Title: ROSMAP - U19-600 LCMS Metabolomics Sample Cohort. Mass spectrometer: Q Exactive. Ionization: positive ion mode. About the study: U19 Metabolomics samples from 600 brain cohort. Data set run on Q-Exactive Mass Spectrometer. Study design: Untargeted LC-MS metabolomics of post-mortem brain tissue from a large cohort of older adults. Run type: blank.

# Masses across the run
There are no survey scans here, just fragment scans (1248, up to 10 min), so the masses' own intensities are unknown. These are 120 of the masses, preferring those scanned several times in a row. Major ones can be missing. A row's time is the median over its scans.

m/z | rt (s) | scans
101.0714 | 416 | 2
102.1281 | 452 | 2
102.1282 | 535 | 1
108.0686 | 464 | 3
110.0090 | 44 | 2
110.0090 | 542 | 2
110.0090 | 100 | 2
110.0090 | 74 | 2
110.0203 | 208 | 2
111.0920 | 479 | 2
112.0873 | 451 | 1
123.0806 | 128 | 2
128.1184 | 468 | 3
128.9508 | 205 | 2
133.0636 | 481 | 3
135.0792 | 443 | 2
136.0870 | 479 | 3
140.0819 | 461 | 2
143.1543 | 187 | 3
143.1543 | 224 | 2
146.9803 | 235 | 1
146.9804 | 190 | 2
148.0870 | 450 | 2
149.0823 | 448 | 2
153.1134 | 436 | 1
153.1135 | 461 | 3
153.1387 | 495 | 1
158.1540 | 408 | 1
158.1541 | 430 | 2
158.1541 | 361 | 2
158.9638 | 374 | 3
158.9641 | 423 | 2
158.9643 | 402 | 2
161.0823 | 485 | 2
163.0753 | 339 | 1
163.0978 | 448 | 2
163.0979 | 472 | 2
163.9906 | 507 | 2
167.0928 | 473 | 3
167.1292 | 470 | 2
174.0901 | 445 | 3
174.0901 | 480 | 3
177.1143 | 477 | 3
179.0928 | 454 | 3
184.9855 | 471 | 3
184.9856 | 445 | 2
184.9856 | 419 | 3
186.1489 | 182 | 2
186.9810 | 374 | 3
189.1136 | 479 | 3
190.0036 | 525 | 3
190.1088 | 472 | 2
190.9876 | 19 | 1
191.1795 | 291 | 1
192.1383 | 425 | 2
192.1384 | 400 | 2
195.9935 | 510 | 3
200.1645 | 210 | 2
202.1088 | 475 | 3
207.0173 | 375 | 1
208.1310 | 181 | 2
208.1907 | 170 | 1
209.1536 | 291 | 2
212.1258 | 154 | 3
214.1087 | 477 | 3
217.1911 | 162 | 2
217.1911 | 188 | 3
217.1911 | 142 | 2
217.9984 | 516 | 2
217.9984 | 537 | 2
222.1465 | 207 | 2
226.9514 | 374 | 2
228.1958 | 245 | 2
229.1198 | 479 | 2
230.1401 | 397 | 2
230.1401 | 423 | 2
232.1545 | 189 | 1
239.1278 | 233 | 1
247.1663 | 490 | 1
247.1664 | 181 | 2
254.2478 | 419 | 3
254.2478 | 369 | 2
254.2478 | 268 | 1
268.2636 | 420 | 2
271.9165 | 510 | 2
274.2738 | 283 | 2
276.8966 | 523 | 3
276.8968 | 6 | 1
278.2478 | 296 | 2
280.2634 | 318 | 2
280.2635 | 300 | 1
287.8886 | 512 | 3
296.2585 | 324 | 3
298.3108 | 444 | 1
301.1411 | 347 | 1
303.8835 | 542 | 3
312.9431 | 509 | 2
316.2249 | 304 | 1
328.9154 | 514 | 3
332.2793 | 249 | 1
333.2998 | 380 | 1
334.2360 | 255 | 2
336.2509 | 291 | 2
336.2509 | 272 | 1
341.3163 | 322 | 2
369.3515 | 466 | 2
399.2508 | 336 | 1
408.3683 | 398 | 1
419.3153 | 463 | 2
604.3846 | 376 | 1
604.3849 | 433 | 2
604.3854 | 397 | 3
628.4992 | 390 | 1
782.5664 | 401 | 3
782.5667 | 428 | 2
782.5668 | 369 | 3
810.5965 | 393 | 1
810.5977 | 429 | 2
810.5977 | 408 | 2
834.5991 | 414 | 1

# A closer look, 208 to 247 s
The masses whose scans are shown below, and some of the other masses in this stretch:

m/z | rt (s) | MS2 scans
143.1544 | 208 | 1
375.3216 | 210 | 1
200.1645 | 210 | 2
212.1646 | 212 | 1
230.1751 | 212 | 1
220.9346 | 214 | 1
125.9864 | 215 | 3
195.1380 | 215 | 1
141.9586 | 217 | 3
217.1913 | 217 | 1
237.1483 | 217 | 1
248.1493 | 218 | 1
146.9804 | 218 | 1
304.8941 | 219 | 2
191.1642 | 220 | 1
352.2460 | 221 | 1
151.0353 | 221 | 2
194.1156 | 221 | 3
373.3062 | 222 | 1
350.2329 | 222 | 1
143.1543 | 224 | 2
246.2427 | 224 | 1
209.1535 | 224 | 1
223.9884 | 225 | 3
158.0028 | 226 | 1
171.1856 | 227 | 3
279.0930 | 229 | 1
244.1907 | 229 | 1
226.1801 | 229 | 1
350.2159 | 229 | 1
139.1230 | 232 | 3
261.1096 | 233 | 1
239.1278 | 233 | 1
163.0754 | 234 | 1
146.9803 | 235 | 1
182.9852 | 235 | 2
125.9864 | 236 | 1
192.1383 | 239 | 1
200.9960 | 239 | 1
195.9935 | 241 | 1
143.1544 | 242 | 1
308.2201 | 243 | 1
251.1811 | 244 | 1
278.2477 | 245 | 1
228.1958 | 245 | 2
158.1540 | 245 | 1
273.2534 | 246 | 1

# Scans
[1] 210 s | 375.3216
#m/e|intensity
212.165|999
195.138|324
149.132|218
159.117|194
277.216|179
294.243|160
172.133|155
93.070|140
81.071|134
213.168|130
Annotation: Ranked ion formulas (unconfirmed): C20H43N2O4+ 0.35.

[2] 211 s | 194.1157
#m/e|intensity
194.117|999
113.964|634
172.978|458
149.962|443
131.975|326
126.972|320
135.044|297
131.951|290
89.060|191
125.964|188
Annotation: Likely inorganic or metal-containing ion. This scan alone may not settle the call.

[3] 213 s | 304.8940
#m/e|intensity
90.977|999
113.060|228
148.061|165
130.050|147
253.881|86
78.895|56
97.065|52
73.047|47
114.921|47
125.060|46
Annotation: Likely inorganic or metal-containing ion. This scan alone may not settle the call.

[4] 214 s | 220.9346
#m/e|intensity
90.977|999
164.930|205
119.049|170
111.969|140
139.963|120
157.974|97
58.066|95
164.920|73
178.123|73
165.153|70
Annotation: Likely inorganic or metal-containing ion.

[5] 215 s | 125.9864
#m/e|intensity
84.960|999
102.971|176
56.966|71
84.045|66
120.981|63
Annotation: Likely calcium adduct ion: CaC3H4NO2+.

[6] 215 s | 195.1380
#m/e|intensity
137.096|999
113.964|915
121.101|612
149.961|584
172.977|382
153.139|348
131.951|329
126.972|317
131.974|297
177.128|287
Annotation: Ion C12H19O2+, likely [M+H]+ of C12H18O2; structure open. Much of the strong signal is not assigned to this ion.

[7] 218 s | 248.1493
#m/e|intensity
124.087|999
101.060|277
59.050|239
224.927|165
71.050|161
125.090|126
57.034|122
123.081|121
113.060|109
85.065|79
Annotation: Best ion formula, uncertain: C12H26NS2+. The call may need more than this one scan. Much of the strong signal is not assigned to this ion.

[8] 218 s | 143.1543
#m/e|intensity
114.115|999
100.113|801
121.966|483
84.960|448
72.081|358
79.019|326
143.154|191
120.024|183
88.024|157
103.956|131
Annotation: Ion C8H19N2+, likely [M+H]+ of C8H18N2; structure open.
Annotated peaks:
- 72.081 C4H10N+ (loss of C4H9N)
- 100.113 C6H14N+ (loss of C2H5N)
- 143.154 C8H19N2+ precursor

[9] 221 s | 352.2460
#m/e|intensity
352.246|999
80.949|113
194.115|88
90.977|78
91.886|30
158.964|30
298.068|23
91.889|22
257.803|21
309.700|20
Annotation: Best ion formula, uncertain: C18H35NNaO4+. This ion alone may not settle the call.

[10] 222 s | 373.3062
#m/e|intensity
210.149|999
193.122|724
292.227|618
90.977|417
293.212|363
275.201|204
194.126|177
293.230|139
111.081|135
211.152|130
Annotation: Ranked ion formulas (unconfirmed): C20H41N2O4+ 0.29.

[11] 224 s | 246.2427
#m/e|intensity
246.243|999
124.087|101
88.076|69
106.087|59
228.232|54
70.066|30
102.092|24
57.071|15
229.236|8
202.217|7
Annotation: Composition C14H32NO2+; not identified further. Likely class: Fatty Acyls.
Annotated peaks:
- 57.071 C4H9+
- 202.217 C12H28NO+ (loss of C2H4O)
- 228.232 C14H30NO+ (loss of H2O)
- 246.243 C14H32NO2+ precursor

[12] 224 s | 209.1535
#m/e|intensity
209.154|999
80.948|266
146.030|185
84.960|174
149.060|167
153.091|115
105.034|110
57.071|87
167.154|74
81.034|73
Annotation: Composition C13H21O2+; not identified further. This scan alone may not settle the call.

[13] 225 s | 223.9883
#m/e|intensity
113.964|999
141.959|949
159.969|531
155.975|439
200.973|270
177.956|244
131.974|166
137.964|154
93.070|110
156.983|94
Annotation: Likely inorganic or metal-containing ion.

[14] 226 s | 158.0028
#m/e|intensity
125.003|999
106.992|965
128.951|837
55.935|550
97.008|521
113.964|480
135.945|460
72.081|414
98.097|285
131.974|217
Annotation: Unassigned.

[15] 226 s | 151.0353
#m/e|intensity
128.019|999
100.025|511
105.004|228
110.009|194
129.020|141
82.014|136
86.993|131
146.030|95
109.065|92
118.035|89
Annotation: Likely magnesium adduct ion: MgC5H7N2O2+.

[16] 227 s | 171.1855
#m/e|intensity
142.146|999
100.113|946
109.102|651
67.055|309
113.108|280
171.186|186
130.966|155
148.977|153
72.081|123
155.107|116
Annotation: Ion C10H23N2+, likely [M+H]+ of C10H22N2; structure open.
Annotated peaks:
- 67.055 C5H7+
- 72.081 C4H10N+ (loss of C6H13N)
- 100.113 C6H14N+ (loss of C4H9N)
- 113.108 C6H13N2+ (loss of C4H10)
- 171.186 C10H23N2+ precursor

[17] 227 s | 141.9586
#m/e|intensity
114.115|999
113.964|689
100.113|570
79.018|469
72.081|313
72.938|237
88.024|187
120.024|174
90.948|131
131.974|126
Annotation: Likely iron adduct ion: FeC3H4NO2+. This scan alone may not settle the call.

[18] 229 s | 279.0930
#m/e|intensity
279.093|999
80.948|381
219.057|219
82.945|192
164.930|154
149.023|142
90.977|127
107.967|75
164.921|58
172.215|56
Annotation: Composition C18H16OP+; not identified further. This scan alone may not settle the call. Much of the strong signal is not assigned to this ion.

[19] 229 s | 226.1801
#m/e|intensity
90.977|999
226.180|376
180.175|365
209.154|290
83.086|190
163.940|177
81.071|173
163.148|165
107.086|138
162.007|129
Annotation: Best ion formula, uncertain: C13H24NO2+.
Annotated peaks:
- 81.071 C6H9+
- 83.086 C6H11+
- 107.086 C8H11+
- 163.148 C12H19+ (loss of CH5NO2)
- 180.175 C12H22N+ (loss of CH2O2)
- 209.154 C13H21O2+ (loss of NH3)
- 226.180 C13H24NO2+ precursor

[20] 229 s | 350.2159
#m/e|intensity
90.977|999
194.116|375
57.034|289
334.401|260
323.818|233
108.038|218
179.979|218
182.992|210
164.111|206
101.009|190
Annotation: Best ion formula, uncertain: C20H32NO2S+. This scan alone may not settle the call.

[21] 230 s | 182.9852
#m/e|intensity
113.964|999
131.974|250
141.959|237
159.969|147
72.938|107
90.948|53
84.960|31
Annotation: Likely inorganic or metal-containing ion.

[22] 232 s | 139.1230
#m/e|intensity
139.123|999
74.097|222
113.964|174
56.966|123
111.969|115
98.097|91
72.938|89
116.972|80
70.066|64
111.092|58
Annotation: Composition C8H15N2+; not identified further. This scan alone may not settle the call.

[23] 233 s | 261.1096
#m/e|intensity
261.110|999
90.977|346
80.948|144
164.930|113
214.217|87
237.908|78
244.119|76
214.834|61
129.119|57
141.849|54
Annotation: Composition C13H18NaO4+; not identified further. This ion alone may not settle the call.

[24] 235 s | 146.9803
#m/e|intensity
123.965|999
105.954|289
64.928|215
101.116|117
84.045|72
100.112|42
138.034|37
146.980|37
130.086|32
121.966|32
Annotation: Likely inorganic or metal-containing ion.

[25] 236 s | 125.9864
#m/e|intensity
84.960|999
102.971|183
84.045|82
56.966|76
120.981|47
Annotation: Likely calcium adduct ion: CaC3H4NO2+.

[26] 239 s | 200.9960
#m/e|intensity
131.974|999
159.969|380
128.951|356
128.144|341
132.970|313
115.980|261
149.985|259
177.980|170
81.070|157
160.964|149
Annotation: Likely inorganic or metal-containing ion.

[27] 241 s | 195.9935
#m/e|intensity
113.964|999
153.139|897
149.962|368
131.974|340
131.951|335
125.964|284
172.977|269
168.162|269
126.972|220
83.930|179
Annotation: Likely inorganic or metal-containing ion.

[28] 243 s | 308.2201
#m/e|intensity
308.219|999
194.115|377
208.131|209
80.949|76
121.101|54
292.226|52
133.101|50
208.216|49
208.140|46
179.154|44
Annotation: Best ion formula, uncertain: C16H31NNaO3+. This scan alone may not settle the call.
Chance of each structure for C16H31NO3 [M+Na]+:
- Gly-C14:0, CCCCCCCCCCCCCC(=O)NCC(=O)O 0.11
- other 0.89
Annotated peaks:
- 121.101 C9H13+
- 133.101 C10H13+
- 194.115 C9H17NNaO2+
- 208.131 C10H19NNaO2+
- 308.219 C16H31NNaO3+ precursor

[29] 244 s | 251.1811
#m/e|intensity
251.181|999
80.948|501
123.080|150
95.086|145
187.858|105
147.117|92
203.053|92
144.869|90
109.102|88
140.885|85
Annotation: No confident match or formula.

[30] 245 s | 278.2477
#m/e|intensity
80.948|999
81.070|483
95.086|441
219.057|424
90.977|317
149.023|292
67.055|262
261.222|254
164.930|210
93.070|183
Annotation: Best ion formula, uncertain: C18H32NO+. Much of the strong signal is not assigned to this ion.

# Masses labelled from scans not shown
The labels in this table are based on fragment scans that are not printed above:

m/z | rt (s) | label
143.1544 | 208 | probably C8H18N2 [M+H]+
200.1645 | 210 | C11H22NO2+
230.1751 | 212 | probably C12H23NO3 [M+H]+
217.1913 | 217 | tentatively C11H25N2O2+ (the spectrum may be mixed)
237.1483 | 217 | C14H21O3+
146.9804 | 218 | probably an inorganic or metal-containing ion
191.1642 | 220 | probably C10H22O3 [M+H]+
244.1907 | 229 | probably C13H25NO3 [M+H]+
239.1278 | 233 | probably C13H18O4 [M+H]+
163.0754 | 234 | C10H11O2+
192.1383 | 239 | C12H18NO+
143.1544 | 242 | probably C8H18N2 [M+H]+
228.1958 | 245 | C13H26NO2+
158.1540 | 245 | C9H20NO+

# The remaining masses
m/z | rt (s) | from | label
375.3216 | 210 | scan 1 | unassigned
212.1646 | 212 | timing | probably [M+NH4]+ of the molecule that gives 195.1380 (C12H18O2)
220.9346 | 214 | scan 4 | probably an inorganic or metal-containing ion
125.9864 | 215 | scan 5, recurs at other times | probably a calcium adduct ion (perhaps background, or a peak's tail)
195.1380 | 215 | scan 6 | probably C12H18O2 [M+H]+ (the spectrum may be mixed)
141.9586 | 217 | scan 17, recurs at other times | probably an iron adduct ion (perhaps background, or a peak's tail)
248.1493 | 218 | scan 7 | tentatively C12H26NS2+ (the spectrum may be mixed)
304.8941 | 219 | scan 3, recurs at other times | probably an inorganic or metal-containing ion (perhaps background, or a peak's tail)
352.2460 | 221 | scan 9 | tentatively C18H35NNaO4+
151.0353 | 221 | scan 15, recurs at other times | probably a magnesium adduct ion (perhaps background, or a peak's tail)
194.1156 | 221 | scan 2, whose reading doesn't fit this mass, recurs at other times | unassigned (perhaps background, or a peak's tail)
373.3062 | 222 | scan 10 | unassigned
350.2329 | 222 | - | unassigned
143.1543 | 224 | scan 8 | probably C8H18N2 [M+H]+
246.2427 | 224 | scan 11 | C14H32NO2+
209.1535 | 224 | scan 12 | probably C13H21O2+
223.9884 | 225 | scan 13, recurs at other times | probably an inorganic or metal-containing ion (perhaps background, or a peak's tail)
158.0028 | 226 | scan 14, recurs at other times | unassigned (perhaps background, or a peak's tail)
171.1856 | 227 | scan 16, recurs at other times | probably C10H22N2 [M+H]+ (perhaps background, or a peak's tail)
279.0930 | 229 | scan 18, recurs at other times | probably C18H16OP+ (the spectrum may be mixed) (perhaps background, or a peak's tail)
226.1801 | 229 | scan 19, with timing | probably [M+H-H2O]+ of the molecule that gives 244.1907 (C13H25NO3)
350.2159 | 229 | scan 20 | tentatively C20H32NO2S+
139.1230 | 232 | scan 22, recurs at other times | probably C8H15N2+ (perhaps background, or a peak's tail)
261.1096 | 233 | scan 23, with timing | probably [M+Na]+ of the molecule that gives 239.1278 (C13H18O4)
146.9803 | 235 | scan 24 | probably an inorganic or metal-containing ion
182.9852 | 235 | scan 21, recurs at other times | probably an inorganic or metal-containing ion (perhaps background, or a peak's tail)
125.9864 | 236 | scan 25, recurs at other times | probably a calcium adduct ion (perhaps background, or a peak's tail)
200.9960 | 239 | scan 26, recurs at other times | probably an inorganic or metal-containing ion (perhaps background, or a peak's tail)
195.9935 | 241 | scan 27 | probably an inorganic or metal-containing ion
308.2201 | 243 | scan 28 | tentatively C16H31NNaO3+
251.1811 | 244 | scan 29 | unassigned
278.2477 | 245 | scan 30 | tentatively C18H32NO+ (the spectrum may be mixed)
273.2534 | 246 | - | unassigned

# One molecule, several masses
- At 215 s, 2 masses probably come from one molecule, C12H18O2: 195.1380 [M+H]+ and 212.1646 [M+NH4]+.
- At 229 s, 2 masses probably come from one molecule, C13H25NO3: 244.1907 [M+H]+ and 226.1801 [M+H-H2O]+.
- At 233 s, 2 masses probably come from one molecule, C13H18O4: 239.1278 [M+H]+ and 261.1096 [M+Na]+.